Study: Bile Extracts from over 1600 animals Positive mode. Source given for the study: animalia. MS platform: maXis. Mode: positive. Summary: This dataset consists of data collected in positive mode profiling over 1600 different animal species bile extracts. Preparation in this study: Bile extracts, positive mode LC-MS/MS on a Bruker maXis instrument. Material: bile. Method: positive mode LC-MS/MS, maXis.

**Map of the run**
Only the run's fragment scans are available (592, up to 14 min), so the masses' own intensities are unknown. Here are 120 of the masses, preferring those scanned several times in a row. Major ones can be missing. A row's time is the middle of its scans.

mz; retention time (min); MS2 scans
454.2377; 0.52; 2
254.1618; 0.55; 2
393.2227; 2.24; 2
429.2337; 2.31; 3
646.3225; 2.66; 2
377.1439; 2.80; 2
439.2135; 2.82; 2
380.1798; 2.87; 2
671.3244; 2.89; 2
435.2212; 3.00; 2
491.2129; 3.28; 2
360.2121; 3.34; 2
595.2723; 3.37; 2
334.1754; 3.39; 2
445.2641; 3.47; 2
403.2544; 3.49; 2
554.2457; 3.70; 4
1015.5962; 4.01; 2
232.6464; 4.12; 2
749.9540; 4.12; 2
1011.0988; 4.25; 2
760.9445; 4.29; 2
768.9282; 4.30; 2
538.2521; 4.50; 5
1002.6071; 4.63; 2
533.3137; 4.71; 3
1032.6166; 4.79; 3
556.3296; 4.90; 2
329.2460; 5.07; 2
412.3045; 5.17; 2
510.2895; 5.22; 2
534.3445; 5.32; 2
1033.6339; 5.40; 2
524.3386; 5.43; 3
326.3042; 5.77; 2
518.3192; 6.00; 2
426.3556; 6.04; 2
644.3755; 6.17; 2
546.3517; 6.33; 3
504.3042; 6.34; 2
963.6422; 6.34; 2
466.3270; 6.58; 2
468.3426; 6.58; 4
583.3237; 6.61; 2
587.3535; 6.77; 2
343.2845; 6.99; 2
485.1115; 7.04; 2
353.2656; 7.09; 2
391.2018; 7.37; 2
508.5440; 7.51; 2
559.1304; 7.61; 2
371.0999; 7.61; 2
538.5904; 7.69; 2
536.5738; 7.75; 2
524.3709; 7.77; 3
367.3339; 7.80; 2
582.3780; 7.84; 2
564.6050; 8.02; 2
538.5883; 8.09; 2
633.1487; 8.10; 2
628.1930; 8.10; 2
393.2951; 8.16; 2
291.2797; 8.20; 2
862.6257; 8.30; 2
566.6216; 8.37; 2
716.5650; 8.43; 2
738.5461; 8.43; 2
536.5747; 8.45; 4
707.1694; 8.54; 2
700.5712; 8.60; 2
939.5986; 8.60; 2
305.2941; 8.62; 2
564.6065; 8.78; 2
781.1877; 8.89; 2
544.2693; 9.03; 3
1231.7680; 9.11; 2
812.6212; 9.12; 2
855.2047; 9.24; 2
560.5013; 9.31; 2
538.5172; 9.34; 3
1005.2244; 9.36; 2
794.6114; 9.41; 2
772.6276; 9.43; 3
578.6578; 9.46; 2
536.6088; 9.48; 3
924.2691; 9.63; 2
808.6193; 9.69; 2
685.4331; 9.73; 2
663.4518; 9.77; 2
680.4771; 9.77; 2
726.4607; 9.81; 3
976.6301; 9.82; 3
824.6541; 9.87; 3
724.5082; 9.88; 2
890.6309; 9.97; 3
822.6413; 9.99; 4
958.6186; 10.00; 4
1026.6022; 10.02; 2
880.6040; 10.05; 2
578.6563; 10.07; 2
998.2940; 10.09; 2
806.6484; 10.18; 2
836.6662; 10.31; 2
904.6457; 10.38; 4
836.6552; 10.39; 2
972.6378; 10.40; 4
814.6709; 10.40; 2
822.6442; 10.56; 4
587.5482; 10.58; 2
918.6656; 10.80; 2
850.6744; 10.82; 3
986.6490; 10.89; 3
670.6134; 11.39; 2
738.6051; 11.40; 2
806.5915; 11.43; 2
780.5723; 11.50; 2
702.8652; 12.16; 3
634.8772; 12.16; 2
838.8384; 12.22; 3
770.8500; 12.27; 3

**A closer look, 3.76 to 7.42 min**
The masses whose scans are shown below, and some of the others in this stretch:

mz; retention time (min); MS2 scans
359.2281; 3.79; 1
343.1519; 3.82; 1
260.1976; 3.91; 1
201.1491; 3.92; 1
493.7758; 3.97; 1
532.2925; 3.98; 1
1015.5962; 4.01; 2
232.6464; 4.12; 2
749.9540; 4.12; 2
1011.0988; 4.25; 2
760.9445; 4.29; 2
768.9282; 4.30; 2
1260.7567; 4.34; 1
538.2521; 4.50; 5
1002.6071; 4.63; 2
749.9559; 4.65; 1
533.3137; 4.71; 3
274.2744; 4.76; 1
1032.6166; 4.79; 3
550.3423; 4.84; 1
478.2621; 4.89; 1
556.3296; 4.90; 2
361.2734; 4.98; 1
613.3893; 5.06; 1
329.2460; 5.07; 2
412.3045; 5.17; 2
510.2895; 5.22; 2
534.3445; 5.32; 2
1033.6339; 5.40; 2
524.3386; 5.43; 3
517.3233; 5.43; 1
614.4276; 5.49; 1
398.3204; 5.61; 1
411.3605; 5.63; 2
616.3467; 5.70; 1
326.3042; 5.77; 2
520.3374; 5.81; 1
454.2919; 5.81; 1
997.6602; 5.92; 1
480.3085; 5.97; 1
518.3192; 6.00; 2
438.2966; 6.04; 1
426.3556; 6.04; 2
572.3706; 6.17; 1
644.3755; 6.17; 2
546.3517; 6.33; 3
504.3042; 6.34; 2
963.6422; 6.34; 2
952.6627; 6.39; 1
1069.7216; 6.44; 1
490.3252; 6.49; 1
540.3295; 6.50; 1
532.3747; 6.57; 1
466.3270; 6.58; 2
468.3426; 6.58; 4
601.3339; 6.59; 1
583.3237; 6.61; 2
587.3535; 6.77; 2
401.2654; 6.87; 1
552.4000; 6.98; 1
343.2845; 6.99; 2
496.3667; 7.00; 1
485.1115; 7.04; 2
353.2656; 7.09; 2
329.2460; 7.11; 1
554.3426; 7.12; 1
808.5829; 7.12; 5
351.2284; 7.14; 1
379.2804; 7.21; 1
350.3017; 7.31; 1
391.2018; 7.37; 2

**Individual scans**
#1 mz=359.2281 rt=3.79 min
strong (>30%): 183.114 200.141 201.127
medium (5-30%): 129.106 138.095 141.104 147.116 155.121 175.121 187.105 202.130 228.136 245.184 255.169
[M+H]+ of C16H30N4O5; a weak lead is Asn-Ile-Leu, CCC(C)C(NC(=O)C(N)CC(N)=O)C(=O)NC(CC(C)C)C(=O)O or something close to it. Confidence 0.51. Class: Polypeptides.
Peak formulas, by exact mass:
- 255.169 C13H23N2O3+
- 201.127 C14H17O+
- 183.114 C9H15N2O2+
- 147.116 C11H15+

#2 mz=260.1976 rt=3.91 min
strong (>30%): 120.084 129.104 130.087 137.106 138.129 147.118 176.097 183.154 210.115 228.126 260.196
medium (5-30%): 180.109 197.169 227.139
Small ions: 138.129 C9H16N+, 130.087 C6H12NO2+, 129.104 C6H13N2O+.

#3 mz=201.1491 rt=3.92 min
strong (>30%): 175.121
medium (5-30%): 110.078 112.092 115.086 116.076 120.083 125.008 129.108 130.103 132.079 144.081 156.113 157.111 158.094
No annotation.

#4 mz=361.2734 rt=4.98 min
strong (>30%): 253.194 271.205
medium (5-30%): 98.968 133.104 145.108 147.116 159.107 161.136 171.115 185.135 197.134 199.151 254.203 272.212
Ion formula C23H37O3+; adduct and structure open. Confidence 0.96. Class: Steroids and steroid derivatives.
Peak formulas, by exact mass:
- 271.205 C19H27O+
- 197.134 C15H17+
- 147.116 C11H15+
Structure candidates for C23H36O3 [M+H]+, most likely first:
- 16% COC1OC2CC3C4CC=C5CC(O)CCC5(C)C4CCC3(C)C2C1C
- 9% CCOCCOC1CCC2(C)C(=CCC3C4CCC(=O)C4(C)CCC32)C1
- 5% CCOC(C)OC1CCC2(C)C(=CCC3C4CCC(=O)C4(C)CCC32)C1
- 70% something else

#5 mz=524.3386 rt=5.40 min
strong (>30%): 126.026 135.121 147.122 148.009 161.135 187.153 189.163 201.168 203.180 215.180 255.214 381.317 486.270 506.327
[M+H-H2O]+ of C29H51NO6S; a weak lead is 3alpha,7alpha-dihydroxy-5beta-cholestan-26-oyl taurine, CC(CCCC(C)C1CCC2C3C(O)CC4CC(O)CCC4(C)C3CCC12C)C(=O)NCCS(=O)(=O)O or something close to it. Confidence 0.51. Class: Steroids and steroid derivatives.
Peak formulas, by exact mass:
- 506.327 C29H48NO4S+
- 255.214 C16H31S+
- 215.180 C16H23+
- 203.180 C15H23+
- 201.168 C12H25S+
- 189.163 C14H21+
- 187.153 C11H23S+
- 161.135 C9H21S+
Structure candidates for C29H51NO6S [M+H-H2O]+, most likely first:
- 41% 3alpha,7alpha-dihydroxy-5beta-cholestan-26-oyl taurine, CC(CCCC(C)C1CCC2C3C(O)CC4CC(O)CCC4(C)C3CCC12C)C(=O)NCCS(=O)(=O)O
- 59% something else

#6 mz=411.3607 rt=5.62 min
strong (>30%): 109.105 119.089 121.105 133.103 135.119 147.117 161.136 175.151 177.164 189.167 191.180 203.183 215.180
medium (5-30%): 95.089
Small ions: 147.117 C11H15+.

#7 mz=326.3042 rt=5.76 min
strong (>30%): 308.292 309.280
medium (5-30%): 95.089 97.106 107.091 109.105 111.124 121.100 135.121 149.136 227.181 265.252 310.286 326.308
Likely formula C20H39NO2 ([M+H]+, ion C20H40NO2+). Confidence 0.76.
Peak formulas, by exact mass:
- 326.308 C20H40NO2+ (precursor)
- 309.280 C20H37O2+
- 308.292 C20H38NO+
- 265.252 C18H33O+
- 121.100 C9H13+

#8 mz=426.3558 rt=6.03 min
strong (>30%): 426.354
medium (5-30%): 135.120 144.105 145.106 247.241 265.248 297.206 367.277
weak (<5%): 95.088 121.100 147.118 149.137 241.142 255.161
Ion formula C25H48NO4+; adduct and structure open. A better scan would help confirm this.

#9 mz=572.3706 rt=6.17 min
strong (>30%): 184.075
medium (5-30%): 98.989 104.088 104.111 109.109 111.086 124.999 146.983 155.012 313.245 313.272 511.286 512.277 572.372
Likely formula C30H54NO7P ([M+H]+, ion C30H55NO7P+). Confidence 0.80. Class: Glycerophospholipids.
Peak formulas, by exact mass:
- 313.272 C19H37O3+
- 146.983 C4H4O4P+
- 124.999 C2H6O4P+

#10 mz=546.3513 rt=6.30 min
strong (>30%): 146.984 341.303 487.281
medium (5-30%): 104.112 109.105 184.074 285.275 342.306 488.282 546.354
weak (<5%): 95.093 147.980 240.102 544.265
Probably LPC 18:0, C26H54NO7P, as [M+Na]+. Confidence 0.75.
Peak formulas, by exact mass:
- 546.354 C26H54NNaO7P+ (precursor)
- 487.281 C23H45NaO7P+
- 341.303 C21H41O3+
- 146.984 C4H4O4P+

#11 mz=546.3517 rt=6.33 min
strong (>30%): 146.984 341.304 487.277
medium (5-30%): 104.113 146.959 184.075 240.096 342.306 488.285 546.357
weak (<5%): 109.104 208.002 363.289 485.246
Likely formula C26H54NO7P ([M+Na]+, ion C26H54NNaO7P+). Confidence 0.96. Class: Glycerophospholipids.
Peak formulas, by exact mass:
- 546.357 C26H54NNaO7P+ (precursor)
- 487.277 C23H45NaO7P+
- 341.304 C21H41O3+
- 146.984 C4H4O4P+

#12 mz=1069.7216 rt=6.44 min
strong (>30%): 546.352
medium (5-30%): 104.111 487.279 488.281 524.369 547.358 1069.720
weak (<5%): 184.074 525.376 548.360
Ion formula C52H108N2NaO14P2+; adduct and structure open. Some main peaks are unassigned, so the spectrum may be mixed.

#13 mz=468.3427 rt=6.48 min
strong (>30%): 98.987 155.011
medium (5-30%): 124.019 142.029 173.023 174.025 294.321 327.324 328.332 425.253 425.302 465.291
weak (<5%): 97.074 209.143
Probably LPE O-18:0, C23H50NO6P, as [M+H]+. Confidence 0.88.
Peak formulas, by exact mass:
- 425.302 C21H46O6P+
- 327.324 C21H43O2+
- 155.011 C3H8O5P+

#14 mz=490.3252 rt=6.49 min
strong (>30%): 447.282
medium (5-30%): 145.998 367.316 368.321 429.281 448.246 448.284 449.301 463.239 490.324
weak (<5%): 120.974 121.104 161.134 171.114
Probably LPE O-18:0, C23H50NO6P, as [M+Na]+. A better scan would help confirm this. Confidence 0.77.
Peak formulas, by exact mass:
- 490.324 C23H50NNaO6P+ (precursor)
- 447.282 C21H45NaO6P+
- 367.316 C21H44NaO3+
- 145.998 C2H6NNaO3P+

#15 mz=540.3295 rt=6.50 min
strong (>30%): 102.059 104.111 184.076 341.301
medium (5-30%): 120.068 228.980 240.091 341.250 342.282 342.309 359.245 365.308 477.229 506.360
Ion formula probably C25H51NO9P+. Confidence 0.59. Class: Glycerophospholipids.
Peak formulas, by exact mass:
- 365.308 C23H41O3+
- 342.282 C23H36NO+
- 341.250 C23H33O2+
- 184.076 C12H10NO+
Structure candidates for C25H50NO9P [M+H]+, most likely first:
- 23% CCCCCCCCCCCCCCCCCC(=O)OCC(O)COP(=O)(O)OCC(NC)C(=O)O
- 19% CCCCCCCCCCCCCCCCCC(=O)OCC(O)COP(=O)(O)OC(C)C(N)C(=O)O
- 16% CCCCCCCCCCCCCCCCCC(=O)OCC(O)COP(=O)(O)OCC(N)C(=O)OC
- 42% something else

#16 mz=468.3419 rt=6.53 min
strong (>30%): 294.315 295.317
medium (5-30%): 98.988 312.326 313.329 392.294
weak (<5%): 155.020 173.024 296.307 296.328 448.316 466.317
Probably LPE O-18:0, C23H50NO6P, as [M+H]+. Confidence 0.87.
Peak formulas, by exact mass:
- 392.294 C20H43NO4P+
- 312.326 C20H42NO+
- 294.315 C20H40N+

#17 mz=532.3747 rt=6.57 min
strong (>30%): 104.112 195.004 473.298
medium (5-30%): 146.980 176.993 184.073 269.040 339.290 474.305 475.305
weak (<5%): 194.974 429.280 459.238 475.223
A weak lead: LPC O-18:0, C26H56NO6P, [M+Na]+. Confidence 0.55.
Peak formulas, by exact mass:
- 473.298 C23H47NaO6P+
- 339.290 C21H39O3+
- 176.993 C3H7NaO5P+

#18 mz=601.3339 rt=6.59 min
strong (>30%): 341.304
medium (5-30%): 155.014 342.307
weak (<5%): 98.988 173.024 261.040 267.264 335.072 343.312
Probably LPI 18:0, C27H53O12P, as [M+H]+. Confidence 0.78.
Peak formulas, by exact mass:
- 341.304 C21H41O3+
- 261.040 C13H9O6+

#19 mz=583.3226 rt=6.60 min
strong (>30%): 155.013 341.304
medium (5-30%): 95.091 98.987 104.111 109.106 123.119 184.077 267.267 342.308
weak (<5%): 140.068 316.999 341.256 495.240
Appears at about the same time as scan 18, and the two masses fit one molecule, C27H53O12P, as [M+H]+ there and [M+H-H2O]+ here. Probably LPI 18:0, C27H53O12P, as [M+H-H2O]+. Confidence 0.74.
Peak formulas, by exact mass:
- 495.240 C22H40O10P+
- 341.304 C21H41O3+
- 267.267 C18H35O+

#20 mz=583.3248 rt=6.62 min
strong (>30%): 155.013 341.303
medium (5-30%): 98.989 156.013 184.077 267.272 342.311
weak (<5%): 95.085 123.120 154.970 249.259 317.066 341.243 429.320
Elutes with scan 18, and the two masses fit one molecule, C27H53O12P, as [M+H]+ there and [M+H-H2O]+ here. Probably LPI 18:0, C27H53O12P, as [M+H-H2O]+. Confidence 0.75.
Peak formulas, by exact mass:
- 429.320 C24H45O6+
- 341.303 C21H41O3+
- 341.243 C16H38O5P+

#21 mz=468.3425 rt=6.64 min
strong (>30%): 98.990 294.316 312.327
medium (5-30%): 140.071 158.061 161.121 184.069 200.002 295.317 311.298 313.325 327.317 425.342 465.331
Ion formula probably C23H51NO6P+. Confidence 0.54.
Peak formulas, by exact mass:
- 425.342 C22H50O5P+
- 312.327 C20H42NO+
- 294.316 C20H40N+
- 140.071 C7H10NO2+

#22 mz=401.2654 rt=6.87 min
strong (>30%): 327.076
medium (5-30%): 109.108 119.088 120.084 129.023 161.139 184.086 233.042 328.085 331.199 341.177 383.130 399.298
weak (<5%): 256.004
Ion formula probably C23H38NaO4+. A better scan would help confirm this. Some main peaks are unassigned, so the spectrum may be mixed.

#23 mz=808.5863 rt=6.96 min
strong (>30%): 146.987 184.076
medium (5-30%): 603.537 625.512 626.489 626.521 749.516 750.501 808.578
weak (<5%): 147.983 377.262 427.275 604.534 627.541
A weak lead: PC 38:5, C46H82NO8P, [M+H]+. A better scan would help confirm this. Confidence 0.66.
Peak formulas, by exact mass:
- 808.578 C46H83NO8P+ (precursor)
- 750.501 C42H73NO8P+
- 749.516 C43H74O8P+
- 603.537 C39H71O4+
- 184.076 C12H10NO+

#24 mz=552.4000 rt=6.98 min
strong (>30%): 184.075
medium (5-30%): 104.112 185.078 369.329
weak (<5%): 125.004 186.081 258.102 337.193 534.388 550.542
Likely formula C28H58NO7P ([M+H]+, ion C28H59NO7P+). Confidence 0.97. Class: Glycerophospholipids.
Peak formulas, by exact mass:
- 534.388 C28H57NO6P+
- 184.075 C12H10NO+

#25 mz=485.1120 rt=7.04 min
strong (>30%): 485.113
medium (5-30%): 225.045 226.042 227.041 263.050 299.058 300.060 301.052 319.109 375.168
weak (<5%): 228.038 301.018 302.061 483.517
Ion formula probably C23H21F3N2NaO3S+. Another ion of the same compound would help confirm this. Confidence 0.89.

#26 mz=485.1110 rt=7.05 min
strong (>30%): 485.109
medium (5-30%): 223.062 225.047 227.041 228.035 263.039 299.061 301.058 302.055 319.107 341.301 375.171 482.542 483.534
Ion formula C23H21F3N2NaO3S+; adduct and structure open. Another ion of the same compound would help confirm this. Confidence 0.90.

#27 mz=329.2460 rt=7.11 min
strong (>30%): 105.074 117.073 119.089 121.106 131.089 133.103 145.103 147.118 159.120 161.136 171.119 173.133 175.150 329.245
Ion formula C22H33O2+; adduct and structure open. A better scan would help confirm this. Some main peaks are unassigned, so the spectrum may be mixed.

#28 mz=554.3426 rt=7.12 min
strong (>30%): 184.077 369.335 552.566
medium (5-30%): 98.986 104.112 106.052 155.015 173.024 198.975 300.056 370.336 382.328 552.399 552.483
A weak lead: LPS 20:0, C26H52NO9P, [M+H]+. Confidence 0.53.
Peak formulas, by exact mass:
- 369.335 C23H45O3+
- 184.077 C12H10NO+

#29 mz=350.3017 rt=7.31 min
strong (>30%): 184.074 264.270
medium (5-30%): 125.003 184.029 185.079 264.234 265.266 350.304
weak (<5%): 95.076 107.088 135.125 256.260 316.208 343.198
Formula candidates: C22H40NO2+, score 0.27.

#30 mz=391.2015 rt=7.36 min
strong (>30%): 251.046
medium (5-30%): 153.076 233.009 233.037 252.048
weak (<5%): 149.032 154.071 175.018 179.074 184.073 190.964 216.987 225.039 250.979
[M+H]+ of C22H31O4P; best candidate, uncertain: Isodecyl diphenyl phosphate, CC(C)CCCCCCCOP(=O)(Oc1ccccc1)Oc1ccccc1. Confidence 0.56. Class: Organic phosphoric acids and derivatives. A better scan would help confirm this.
Peak formulas, by exact mass:
- 251.046 C12H12O4P+
- 233.037 C12H10O3P+
Structure candidates for C22H31O4P [M+H]+, most likely first:
- 56% Isodecyl diphenyl phosphate, CC(C)CCCCCCCOP(=O)(Oc1ccccc1)Oc1ccccc1
- 10% decyl diphenyl phosphate, CCCCCCCCCCOP(=O)(Oc1ccccc1)Oc1ccccc1
- 34% something else

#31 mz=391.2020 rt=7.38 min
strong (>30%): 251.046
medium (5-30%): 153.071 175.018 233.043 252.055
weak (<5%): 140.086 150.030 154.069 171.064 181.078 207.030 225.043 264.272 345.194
[M+H]+ of C22H31O4P; best candidate, uncertain: Isodecyl diphenyl phosphate, CC(C)CCCCCCCOP(=O)(Oc1ccccc1)Oc1ccccc1. Confidence 0.58. Class: Organic phosphoric acids and derivatives.
Peak formulas, by exact mass:
- 251.046 C12H12O4P+
- 153.071 C12H9+
Structure candidates for C22H31O4P [M+H]+, most likely first:
- 58% Isodecyl diphenyl phosphate, CC(C)CCCCCCCOP(=O)(Oc1ccccc1)Oc1ccccc1
- 11% decyl diphenyl phosphate, CCCCCCCCCCOP(=O)(Oc1ccccc1)Oc1ccccc1
- 31% something else

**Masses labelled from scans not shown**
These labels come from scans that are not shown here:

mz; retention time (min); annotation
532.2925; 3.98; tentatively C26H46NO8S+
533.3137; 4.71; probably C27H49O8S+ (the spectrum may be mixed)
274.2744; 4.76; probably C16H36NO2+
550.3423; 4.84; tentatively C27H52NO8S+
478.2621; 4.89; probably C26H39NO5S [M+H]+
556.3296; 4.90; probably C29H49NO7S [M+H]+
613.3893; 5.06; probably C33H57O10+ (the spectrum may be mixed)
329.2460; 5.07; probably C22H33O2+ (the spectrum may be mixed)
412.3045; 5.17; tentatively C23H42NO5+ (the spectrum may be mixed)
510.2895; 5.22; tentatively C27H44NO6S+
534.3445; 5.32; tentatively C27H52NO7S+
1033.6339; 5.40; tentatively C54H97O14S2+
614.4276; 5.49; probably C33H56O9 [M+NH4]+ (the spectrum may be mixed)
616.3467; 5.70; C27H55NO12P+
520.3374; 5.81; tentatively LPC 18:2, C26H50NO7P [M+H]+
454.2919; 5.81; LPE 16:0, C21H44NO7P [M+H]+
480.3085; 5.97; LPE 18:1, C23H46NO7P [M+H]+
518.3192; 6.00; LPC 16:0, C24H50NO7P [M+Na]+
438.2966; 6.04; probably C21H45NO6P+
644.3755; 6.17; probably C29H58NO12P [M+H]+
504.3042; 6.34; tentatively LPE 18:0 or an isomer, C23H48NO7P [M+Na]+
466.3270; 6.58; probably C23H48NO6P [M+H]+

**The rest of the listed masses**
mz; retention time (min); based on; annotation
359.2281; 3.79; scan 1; tentatively Asn-Ile-Leu or an isomer, C16H30N4O5 [M+H]+
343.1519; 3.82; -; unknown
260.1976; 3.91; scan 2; unknown
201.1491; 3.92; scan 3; unknown
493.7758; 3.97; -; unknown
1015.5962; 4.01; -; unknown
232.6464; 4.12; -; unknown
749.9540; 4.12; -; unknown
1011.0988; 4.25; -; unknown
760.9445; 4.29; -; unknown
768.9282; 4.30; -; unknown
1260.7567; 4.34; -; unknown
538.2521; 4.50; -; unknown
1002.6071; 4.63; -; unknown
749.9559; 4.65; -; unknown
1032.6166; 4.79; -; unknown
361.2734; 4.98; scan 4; C23H37O3+
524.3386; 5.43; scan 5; tentatively 3alpha,7alpha-dihydroxy-5beta-cholestan-26-oyl taurine or an isomer, C29H51NO6S [M+H-H2O]+
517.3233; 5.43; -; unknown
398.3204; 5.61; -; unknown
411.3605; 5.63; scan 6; unknown
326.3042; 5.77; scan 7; probably C20H39NO2 [M+H]+
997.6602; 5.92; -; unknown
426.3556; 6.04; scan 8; probably C25H48NO4+
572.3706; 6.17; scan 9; probably C30H54NO7P [M+H]+
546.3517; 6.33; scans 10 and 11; likely LPC 18:0, C26H54NO7P [M+Na]+
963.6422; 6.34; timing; probably [2M+H]+ of the molecule that gives 504.3042 (tentatively LPE 18:0 or an isomer)
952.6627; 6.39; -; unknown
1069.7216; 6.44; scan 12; probably C52H108N2NaO14P2+ (the spectrum may be mixed)
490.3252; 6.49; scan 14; likely LPE O-18:0, C23H50NO6P [M+Na]+
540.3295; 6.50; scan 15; tentatively C25H51NO9P+
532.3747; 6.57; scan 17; tentatively LPC O-18:0, C26H56NO6P [M+Na]+
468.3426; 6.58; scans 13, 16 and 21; likely LPE O-18:0, C23H50NO6P [M+H]+
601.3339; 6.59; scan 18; likely LPI 18:0, C27H53O12P [M+H]+
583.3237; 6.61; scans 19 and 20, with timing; probably [M+H-H2O]+ of the molecule that gives 601.3339 (likely LPI 18:0)
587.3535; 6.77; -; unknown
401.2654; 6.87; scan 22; tentatively C23H38NaO4+ (the spectrum may be mixed)
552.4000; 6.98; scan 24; probably C28H58NO7P [M+H]+
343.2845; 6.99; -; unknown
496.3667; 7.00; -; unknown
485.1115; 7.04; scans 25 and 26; tentatively C23H21F3N2NaO3S+
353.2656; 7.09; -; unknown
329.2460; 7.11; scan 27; probably C22H33O2+ (the spectrum may be mixed)
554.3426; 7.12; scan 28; tentatively LPS 20:0, C26H52NO9P [M+H]+
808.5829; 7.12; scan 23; tentatively PC 38:5, C46H82NO8P [M+H]+
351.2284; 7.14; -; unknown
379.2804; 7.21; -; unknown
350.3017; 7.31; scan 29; unknown
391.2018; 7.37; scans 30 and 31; tentatively Isodecyl diphenyl phosphate, C22H31O4P [M+H]+, usually a lab contaminant

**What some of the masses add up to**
- At 6.34 min, 2 masses probably come from one molecule, tentatively LPE 18:0 or an isomer (C23H48NO7P): 504.3042 [M+Na]+ and 963.6422 [2M+H]+.
- At 6.59 min, 2 masses probably come from one molecule, likely LPI 18:0 (C27H53O12P): 601.3339 [M+H]+ and 583.3237 [M+H-H2O]+.